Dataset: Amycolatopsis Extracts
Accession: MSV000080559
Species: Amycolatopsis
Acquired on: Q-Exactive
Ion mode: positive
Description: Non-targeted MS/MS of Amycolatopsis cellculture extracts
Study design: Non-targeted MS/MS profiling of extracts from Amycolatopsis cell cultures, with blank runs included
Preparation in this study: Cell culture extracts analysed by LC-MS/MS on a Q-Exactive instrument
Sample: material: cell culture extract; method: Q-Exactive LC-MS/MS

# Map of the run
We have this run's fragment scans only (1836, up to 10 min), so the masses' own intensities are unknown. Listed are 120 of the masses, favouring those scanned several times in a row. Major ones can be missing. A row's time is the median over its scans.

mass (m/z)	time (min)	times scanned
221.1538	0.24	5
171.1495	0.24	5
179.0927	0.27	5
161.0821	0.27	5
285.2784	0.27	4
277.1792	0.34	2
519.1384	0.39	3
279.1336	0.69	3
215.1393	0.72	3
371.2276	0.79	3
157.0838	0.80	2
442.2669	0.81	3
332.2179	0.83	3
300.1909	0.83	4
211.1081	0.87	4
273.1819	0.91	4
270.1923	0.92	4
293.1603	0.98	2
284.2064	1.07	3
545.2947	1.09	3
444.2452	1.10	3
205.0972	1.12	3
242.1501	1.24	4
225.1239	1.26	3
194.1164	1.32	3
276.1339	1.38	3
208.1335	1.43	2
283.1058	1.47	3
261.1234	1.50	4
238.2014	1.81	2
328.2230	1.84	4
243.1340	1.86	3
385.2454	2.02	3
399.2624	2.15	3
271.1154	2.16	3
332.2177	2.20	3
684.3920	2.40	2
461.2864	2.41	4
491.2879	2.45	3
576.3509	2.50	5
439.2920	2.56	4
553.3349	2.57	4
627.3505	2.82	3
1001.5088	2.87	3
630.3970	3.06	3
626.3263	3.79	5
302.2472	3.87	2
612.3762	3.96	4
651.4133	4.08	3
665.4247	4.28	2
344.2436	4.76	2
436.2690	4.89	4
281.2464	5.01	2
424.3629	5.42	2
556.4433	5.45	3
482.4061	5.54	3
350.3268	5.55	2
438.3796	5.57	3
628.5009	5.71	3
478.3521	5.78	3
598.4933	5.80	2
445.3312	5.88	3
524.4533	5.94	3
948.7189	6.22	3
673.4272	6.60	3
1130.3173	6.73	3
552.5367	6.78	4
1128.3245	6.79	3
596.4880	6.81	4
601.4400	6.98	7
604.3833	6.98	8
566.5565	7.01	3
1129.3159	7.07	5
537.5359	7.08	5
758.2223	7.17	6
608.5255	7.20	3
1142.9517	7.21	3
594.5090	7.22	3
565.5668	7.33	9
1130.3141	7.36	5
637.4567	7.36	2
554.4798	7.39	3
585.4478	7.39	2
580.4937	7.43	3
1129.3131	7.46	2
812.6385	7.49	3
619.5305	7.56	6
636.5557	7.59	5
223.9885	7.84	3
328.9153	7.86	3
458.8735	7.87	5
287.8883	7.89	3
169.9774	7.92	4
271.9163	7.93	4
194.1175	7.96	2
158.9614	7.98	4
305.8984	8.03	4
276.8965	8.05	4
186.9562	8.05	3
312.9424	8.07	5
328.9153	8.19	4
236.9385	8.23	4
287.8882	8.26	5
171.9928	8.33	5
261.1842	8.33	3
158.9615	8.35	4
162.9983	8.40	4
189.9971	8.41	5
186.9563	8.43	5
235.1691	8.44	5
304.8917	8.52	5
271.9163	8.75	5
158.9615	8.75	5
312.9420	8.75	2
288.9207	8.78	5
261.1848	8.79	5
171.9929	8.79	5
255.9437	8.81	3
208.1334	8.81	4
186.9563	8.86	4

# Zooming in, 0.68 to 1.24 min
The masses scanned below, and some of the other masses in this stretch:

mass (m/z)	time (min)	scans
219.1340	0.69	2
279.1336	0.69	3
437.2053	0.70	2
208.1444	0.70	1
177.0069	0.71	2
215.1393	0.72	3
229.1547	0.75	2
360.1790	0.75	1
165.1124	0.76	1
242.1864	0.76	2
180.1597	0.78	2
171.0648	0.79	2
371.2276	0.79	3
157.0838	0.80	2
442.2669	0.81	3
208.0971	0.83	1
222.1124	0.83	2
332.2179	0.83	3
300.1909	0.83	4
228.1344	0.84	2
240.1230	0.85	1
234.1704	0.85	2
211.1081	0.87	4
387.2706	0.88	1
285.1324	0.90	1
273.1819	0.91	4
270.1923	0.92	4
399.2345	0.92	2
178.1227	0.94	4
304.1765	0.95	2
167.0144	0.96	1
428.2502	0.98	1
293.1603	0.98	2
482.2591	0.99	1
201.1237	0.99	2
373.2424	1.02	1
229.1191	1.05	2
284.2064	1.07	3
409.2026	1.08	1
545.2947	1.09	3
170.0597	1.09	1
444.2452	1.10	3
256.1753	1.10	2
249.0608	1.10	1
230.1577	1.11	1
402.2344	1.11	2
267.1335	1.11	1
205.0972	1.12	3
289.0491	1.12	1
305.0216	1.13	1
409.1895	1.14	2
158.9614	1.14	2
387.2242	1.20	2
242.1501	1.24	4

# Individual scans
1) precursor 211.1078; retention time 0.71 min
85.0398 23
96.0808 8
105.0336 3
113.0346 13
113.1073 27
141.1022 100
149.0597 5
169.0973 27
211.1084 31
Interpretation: Ion formula C10H15N2O3+; adduct and structure open. (p = 0.94). Likely class: Carboxylic acids and derivatives.
Peaks:
  85.0398 C3H5N2O+
  96.0808 C6H10N+
  113.0346 C4H5N2O2+ (loss of C6H10O)
  113.1073 C6H13N2+ (loss of C4H2O3)
  141.1022 C7H13N2O+ (loss of C3H2O2)
  149.0597 C9H9O2+ (loss of CH6N2O)
  169.0973 C8H13N2O2+ (loss of C2H2O)
  211.1084 C10H15N2O3+ precursor

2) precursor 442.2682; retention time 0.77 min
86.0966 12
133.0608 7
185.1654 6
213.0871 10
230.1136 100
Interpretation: Ion C20H36N5O6+, likely [M+H]+ of C20H35N5O6; structure open. (p = 0.98).
Ranked candidates for C20H35N5O6 [M+H]+:
  CCC(C)C(N)C(=O)NC(C(=O)N1CCCC1C(=O)NC(CC(N)=O)C(=O)O)C(C)C (in silico) (10%)
  CC(C)CC(N)C(=O)NC(C(=O)N1CCCC1C(=O)NC(CC(N)=O)C(=O)O)C(C)C (in silico) (7%)
  other (83%)
Peaks:
  86.0966 C5H12N+
  133.0608 C4H9N2O3+
  185.1654 C10H21N2O+
  213.0871 C9H13N2O4+
  230.1136 C9H16N3O4+

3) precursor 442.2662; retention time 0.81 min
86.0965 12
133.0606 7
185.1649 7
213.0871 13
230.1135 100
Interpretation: Ion C20H36N5O6+, likely [M+H]+ of C20H35N5O6; structure open. (p = 0.98).
Ranked candidates for C20H35N5O6 [M+H]+:
  CCC(C)C(N)C(=O)NC(C(=O)N1CCCC1C(=O)NC(CC(N)=O)C(=O)O)C(C)C (in silico) (10%)
  CC(C)CC(N)C(=O)NC(C(=O)N1CCCC1C(=O)NC(CC(N)=O)C(=O)O)C(C)C (in silico) (7%)
  other (83%)
Peaks:
  86.0965 C5H12N+
  133.0606 C4H9N2O3+
  185.1649 C10H21N2O+
  213.0871 C9H13N2O4+
  230.1135 C9H16N3O4+

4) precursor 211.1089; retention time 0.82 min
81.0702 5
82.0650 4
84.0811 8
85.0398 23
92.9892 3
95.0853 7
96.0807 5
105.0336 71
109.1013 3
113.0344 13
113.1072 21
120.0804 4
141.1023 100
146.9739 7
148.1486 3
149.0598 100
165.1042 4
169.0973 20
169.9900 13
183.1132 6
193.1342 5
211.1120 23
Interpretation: Ion formula C10H15N2O3+; adduct and structure open. (p = 0.94). Likely class: Carboxylic acids and derivatives.
Ranked candidates for C10H16N2O4 [M+H-H2O]+:
  CC(C)CC1NC(=O)C(CC(=O)O)NC1=O (29%)
  other (71%)
Peaks:
  81.0702 C6H9+
  84.0811 C5H10N+
  85.0398 C3H5N2O+
  95.0853 C7H11+
  96.0807 C6H10N+
  105.0336 C7H5O+
  113.0344 C4H5N2O2+ (loss of C6H10O)
  113.1072 C6H13N2+ (loss of C4H2O3)
  120.0804 C8H10N+ (loss of C2H5NO3)
  141.1023 C7H13N2O+ (loss of C3H2O2)
  149.0598 C9H9O2+ (loss of CH6N2O)
  169.0973 C8H13N2O2+ (loss of C2H2O)
  183.1132 C9H15N2O2+ (loss of CO)

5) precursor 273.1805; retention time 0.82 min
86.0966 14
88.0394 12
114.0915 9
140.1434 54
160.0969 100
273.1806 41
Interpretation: Ion formula probably C13H25N2O4+. (p = 0.53).
Peaks:
  86.0966 C5H12N+
  88.0394 C3H6NO2+
  114.0915 C6H12NO+
  140.1434 C9H18N+
  160.0969 C7H14NO3+
  273.1806 C13H25N2O4+ precursor

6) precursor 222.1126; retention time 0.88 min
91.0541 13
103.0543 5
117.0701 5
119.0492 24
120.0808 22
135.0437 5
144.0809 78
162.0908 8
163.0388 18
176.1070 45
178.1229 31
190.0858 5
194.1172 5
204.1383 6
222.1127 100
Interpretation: Ion formula C12H16NO3+; adduct and structure open. (p = 1.00). Likely class: Carboxylic acids and derivatives.
Peaks:
  91.0541 C7H7+
  103.0543 C8H7+
  117.0701 C9H9+
  119.0492 C8H7O+
  120.0808 C8H10N+
  135.0437 C8H7O2+ (loss of C4H9NO)
  144.0809 C10H10N+ (loss of C2H6O3)
  162.0908 C10H12NO+ (loss of C2H4O2)
  163.0388 C9H7O3+ (loss of C3H9N)
  176.1070 C11H14NO+ (loss of CH2O2)
  178.1229 C11H16NO+ (loss of CO2)
  190.0858 C11H12NO2+ (loss of CH4O)
  194.1172 C11H16NO2+ (loss of CO)
  222.1127 C12H16NO3+ precursor

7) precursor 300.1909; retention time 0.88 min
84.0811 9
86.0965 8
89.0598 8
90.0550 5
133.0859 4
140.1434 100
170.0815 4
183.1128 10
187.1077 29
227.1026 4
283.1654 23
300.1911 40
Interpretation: Best formula C14H25N3O4 as [M+H]+; not identified further.
Peaks:
  84.0811 C5H10N+
  86.0965 C5H12N+
  90.0550 C3H8NO2+
  140.1434 C9H18N+
  183.1128 C9H15N2O2+
  187.1077 C8H15N2O3+
  283.1654 C14H23N2O4+ (loss of NH3)
  300.1911 C14H26N3O4+ precursor

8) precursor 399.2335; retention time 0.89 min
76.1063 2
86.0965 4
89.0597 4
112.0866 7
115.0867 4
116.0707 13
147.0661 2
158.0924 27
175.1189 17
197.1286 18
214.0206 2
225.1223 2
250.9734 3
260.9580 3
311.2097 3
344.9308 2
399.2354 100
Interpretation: Ion C17H31N6O5+, likely [M+H]+ of C17H30N6O5; structure open. (p = 0.95).
Ranked candidates for C17H30N6O5 [M+H]+:
  CC(C)CC(NC(=O)C1CCC(=O)N1)C(=O)NC(CCCN=C(N)N)C(=O)O (45%)
  Pyroglutamylisoleucylarginine, CCC(C)C(NC(=O)C1CCC(=O)N1)C(=O)NC(CCCN=C(N)N)C(=O)O (12%)
  other (43%)
Peaks:
  86.0965 C5H12N+
  112.0866 C5H10N3+
  115.0867 C5H11N2O+
  116.0707 C5H10NO2+
  158.0924 C6H12N3O2+
  175.1189 C6H15N4O2+
  197.1286 C10H17N2O2+
  214.0206 C5H4N5O5+
  399.2354 C17H31N6O5+ precursor

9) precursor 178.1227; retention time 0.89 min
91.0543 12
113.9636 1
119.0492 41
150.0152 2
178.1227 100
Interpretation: Ion formula C11H16NO+; adduct and structure open. (p = 1.00).
Ranked candidates for C11H16NO [M]+:
  trimethyl(phenacyl)azanium, C[N+](C)(C)CC(=O)c1ccccc1 (31%)
  other (69%)
Peaks:
  91.0543 C7H7+ (loss of C4H9NO)
  119.0492 C8H7O+ (loss of C3H9N)
  178.1227 C11H16NO+ precursor

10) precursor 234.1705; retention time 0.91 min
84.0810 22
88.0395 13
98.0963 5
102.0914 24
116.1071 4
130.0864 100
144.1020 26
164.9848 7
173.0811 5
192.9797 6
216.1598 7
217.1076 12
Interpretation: Ion C11H24NO4+, likely [M+H]+ of C11H23NO4; structure open. (p = 0.90).
Peaks:
  84.0810 C5H10N+
  88.0395 C3H6NO2+
  98.0963 C6H12N+
  102.0914 C5H12NO+
  116.1071 C6H14NO+
  130.0864 C6H12NO2+
  144.1020 C7H14NO2+ (loss of C4H10O2)
  216.1598 C11H22NO3+ (loss of H2O)

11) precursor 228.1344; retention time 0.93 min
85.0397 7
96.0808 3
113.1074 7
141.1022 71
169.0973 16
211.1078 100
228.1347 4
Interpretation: Ion formula C10H18N3O3+; adduct and structure open. (p = 1.00). Likely class: Carboxylic acids and derivatives.
Peaks:
  85.0397 C3H5N2O+
  113.1074 C6H13N2+
  141.1022 C7H13N2O+ (loss of C3H5NO2)
  169.0973 C8H13N2O2+ (loss of C2H5NO)
  211.1078 C10H15N2O3+ (loss of NH3)
  228.1347 C10H18N3O3+ precursor

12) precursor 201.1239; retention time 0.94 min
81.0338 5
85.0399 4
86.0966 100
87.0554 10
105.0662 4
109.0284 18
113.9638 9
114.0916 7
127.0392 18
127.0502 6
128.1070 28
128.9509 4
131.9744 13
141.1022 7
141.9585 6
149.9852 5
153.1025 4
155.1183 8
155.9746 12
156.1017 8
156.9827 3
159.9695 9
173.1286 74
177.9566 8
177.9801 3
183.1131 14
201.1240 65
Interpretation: Ion formula C9H17N2O3+; adduct and structure open. (p = 1.00).
Peaks:
  81.0338 C5H5O+
  86.0966 C5H12N+
  87.0554 C3H7N2O+
  109.0284 C6H5O2+
  114.0916 C6H12NO+ (loss of C3H5NO2)
  127.0392 C6H7O3+ (loss of C3H10N2)
  127.0502 C5H7N2O2+ (loss of C4H10O)
  128.1070 C7H14NO+ (loss of C2H3NO2)
  141.1022 C7H13N2O+ (loss of C2H4O2)
  155.1183 C8H15N2O+ (loss of CH2O2)
  156.1017 C8H14NO2+ (loss of CH3NO)
  173.1286 C8H17N2O2+ (loss of CO)
  183.1131 C9H15N2O2+ (loss of H2O)
  201.1240 C9H17N2O3+ precursor

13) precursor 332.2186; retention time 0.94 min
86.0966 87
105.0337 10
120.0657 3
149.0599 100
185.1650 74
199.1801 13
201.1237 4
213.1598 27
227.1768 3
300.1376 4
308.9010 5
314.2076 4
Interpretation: Ion C15H30N3O5+, likely [M+H]+ of C15H29N3O5; structure open. (p = 0.96).
Peaks:
  86.0966 C5H12N+
  105.0337 C7H5O+
  149.0599 C9H9O2+
  185.1650 C10H21N2O+
  199.1801 C11H23N2O+
  213.1598 C11H21N2O2+
  314.2076 C15H28N3O4+ (loss of H2O)

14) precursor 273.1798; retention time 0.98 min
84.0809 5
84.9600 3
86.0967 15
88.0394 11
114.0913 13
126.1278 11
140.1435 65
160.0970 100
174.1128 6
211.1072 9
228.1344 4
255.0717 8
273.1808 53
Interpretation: Ion formula probably C13H25N2O4+. (p = 0.53).
Peaks:
  84.0809 C5H10N+
  86.0967 C5H12N+
  88.0394 C3H6NO2+
  114.0913 C6H12NO+
  126.1278 C8H16N+
  140.1435 C9H18N+
  160.0970 C7H14NO3+
  174.1128 C8H16NO3+ (loss of C5H9NO)
  211.1072 C10H15N2O3+
  273.1808 C13H25N2O4+ precursor

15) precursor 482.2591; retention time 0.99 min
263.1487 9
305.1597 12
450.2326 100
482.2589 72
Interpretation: Precursor loses CH4O to 450.2326. Candidate ion formulas, none certain: C21H40NO11+ 0.60. Under C21H40NO11+: fragment formulas: 450.2326 C20H36NO10+, 305.1597 C14H25O7+, 263.1487 C12H23O6+. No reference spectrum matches.

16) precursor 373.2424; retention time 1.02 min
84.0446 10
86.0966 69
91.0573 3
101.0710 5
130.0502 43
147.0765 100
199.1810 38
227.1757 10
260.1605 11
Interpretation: Ion C17H33N4O5+, likely [M+H]+ of C17H32N4O5; structure open. (p = 1.00).
Ranked candidates for C17H32N4O5 [M+H]+:
  Leu-Leu-Gln, CC(C)CC(N)C(=O)NC(CC(C)C)C(=O)NC(CCC(N)=O)C(=O)O (12%)
  Ile-Ile-Gln, CCC(C)C(N)C(=O)NC(C(=O)NC(CCC(N)=O)C(=O)O)C(C)CC (9%)
  Leu-Ile-Gln, CCC(C)C(NC(=O)C(N)CC(C)C)C(=O)NC(CCC(N)=O)C(=O)O (8%)
  Ile-Leu-Gln, CCC(C)C(N)C(=O)NC(CC(C)C)C(=O)NC(CCC(N)=O)C(=O)O (7%)
  other (64%)
Peaks:
  84.0446 C4H6NO+
  86.0966 C5H12N+
  101.0710 C4H9N2O+
  130.0502 C5H8NO3+
  147.0765 C5H11N2O3+
  199.1810 C11H23N2O+
  227.1757 C12H23N2O2+
  260.1605 C11H22N3O4+

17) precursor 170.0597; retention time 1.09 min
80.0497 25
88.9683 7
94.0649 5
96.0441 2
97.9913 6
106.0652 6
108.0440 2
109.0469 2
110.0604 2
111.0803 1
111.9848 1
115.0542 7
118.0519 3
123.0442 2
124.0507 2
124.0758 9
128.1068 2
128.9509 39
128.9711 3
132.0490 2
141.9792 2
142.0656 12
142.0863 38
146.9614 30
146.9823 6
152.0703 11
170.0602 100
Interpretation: Ion formula C11H8NO+; adduct and structure open. This scan alone may not settle the call.

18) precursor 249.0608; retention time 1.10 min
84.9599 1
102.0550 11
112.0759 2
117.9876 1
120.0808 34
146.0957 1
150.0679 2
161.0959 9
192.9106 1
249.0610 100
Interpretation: Fragments with one fitting formula: 102.0550 C4H8NO2+. No confident formula. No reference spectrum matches.

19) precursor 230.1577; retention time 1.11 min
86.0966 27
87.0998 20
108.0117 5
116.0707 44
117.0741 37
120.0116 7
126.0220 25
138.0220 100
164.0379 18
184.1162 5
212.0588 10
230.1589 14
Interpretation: Ion formula probably C11H21N2O3+. What was isolated is the M+1 isotope of that ion.

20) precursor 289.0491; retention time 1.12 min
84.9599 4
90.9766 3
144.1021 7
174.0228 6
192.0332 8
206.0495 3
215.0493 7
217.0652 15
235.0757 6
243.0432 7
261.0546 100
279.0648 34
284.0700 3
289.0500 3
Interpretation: Precursor loses CO to 261.0546. No confident formula. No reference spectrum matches.

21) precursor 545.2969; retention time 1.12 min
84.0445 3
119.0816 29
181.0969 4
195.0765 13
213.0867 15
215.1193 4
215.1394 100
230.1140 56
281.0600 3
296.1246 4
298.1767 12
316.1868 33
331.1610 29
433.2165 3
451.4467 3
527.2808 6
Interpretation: Fragments with one fitting formula: 119.0816 C4H11N2O2+. Candidate ion formulas, none certain: C28H41N4O7+ 0.15. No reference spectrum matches.

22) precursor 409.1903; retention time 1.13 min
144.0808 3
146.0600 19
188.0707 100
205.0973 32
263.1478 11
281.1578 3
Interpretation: Candidate ion formulas, none certain: C19H29N4O4S+ 0.23. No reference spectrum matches.

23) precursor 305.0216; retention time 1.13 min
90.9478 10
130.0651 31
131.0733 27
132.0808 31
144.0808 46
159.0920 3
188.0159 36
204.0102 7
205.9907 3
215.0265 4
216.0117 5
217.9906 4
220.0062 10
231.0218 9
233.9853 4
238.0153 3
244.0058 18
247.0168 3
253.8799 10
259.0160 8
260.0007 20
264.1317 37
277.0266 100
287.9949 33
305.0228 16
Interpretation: Likely iron adduct ion: FeC12H13N2O4+. (p = 0.71)

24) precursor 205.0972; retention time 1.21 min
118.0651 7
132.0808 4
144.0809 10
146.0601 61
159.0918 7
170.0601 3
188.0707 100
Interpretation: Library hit: Tryptophan; C11H12N2O2; [M+H]+; NC(Cc1c[nH]c2ccccc12)C(=O)O. Alternative with the same formula: O=C(O)CNCc1c[nH]c2ccccc12.
Peaks:
  118.0651 C8H8N+ (loss of C3H5NO2)
  132.0808 C9H10N+ (loss of C2H3NO2)
  144.0809 C10H10N+ (loss of CH3NO2)
  146.0601 C9H8NO+ (loss of C2H5NO)
  159.0918 C10H11N2+ (loss of CH2O2)
  170.0601 C11H8NO+ (loss of H2O + NH3)
  188.0707 C11H10NO2+ (loss of NH3)

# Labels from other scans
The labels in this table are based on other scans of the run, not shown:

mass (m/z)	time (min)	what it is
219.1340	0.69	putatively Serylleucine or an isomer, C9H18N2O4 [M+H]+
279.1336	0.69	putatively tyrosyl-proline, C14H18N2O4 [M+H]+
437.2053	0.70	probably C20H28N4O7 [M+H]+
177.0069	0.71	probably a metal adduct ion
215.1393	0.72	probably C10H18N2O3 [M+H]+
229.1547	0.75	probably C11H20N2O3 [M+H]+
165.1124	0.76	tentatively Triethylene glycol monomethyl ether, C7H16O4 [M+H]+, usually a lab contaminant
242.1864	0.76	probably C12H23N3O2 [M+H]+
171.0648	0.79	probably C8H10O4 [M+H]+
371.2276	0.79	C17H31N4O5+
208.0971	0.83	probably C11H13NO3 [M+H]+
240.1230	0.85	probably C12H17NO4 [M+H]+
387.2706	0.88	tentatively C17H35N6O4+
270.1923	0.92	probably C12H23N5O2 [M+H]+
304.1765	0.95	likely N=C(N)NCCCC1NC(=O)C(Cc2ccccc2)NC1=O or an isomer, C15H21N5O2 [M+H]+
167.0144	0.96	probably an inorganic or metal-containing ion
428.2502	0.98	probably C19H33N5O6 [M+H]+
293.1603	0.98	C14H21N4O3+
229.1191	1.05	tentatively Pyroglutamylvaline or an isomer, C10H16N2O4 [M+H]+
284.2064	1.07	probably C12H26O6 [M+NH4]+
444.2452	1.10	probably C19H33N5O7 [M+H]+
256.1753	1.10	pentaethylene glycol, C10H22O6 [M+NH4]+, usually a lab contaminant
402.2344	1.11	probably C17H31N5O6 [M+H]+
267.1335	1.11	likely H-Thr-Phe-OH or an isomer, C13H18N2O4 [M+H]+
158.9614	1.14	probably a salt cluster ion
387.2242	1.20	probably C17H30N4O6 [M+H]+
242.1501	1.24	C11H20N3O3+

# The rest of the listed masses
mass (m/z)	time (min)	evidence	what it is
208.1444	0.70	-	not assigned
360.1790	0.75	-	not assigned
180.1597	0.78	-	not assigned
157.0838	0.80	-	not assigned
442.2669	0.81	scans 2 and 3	probably C20H35N5O6 [M+H]+
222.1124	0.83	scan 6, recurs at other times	C12H16NO3+ (perhaps background, or a peak's tail)
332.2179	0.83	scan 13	probably C15H29N3O5 [M+H]+
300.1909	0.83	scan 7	probably C14H25N3O4 [M+H]+
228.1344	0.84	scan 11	C10H18N3O3+
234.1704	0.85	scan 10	probably C11H23NO4 [M+H]+
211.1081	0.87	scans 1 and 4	C10H15N2O3+
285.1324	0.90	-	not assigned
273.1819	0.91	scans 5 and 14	tentatively C13H25N2O4+
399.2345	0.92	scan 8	probably C17H30N6O5 [M+H]+
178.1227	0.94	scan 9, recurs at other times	C11H16NO+ (perhaps background, or a peak's tail)
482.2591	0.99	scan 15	not assigned
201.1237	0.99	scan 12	C9H17N2O3+
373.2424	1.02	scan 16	probably C17H32N4O5 [M+H]+
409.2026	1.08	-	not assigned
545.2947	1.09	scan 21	not assigned
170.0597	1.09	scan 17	probably C11H8NO+
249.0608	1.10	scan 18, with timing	probably [M+2Na-H]+ of the molecule that gives 205.0972 (putatively Tryptophan or an isomer)
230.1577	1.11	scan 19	perhaps an isotope peak of C11H21N2O3+
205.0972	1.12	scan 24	putatively Tryptophan or an isomer, C11H12N2O2 [M+H]+
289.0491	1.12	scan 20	not assigned
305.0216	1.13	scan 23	probably an iron adduct ion
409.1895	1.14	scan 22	not assigned

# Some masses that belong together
- At 1.12 min, 2 masses probably come from one molecule, putatively Tryptophan or an isomer (C11H12N2O2): 205.0972 [M+H]+ and 249.0608 [M+2Na-H]+.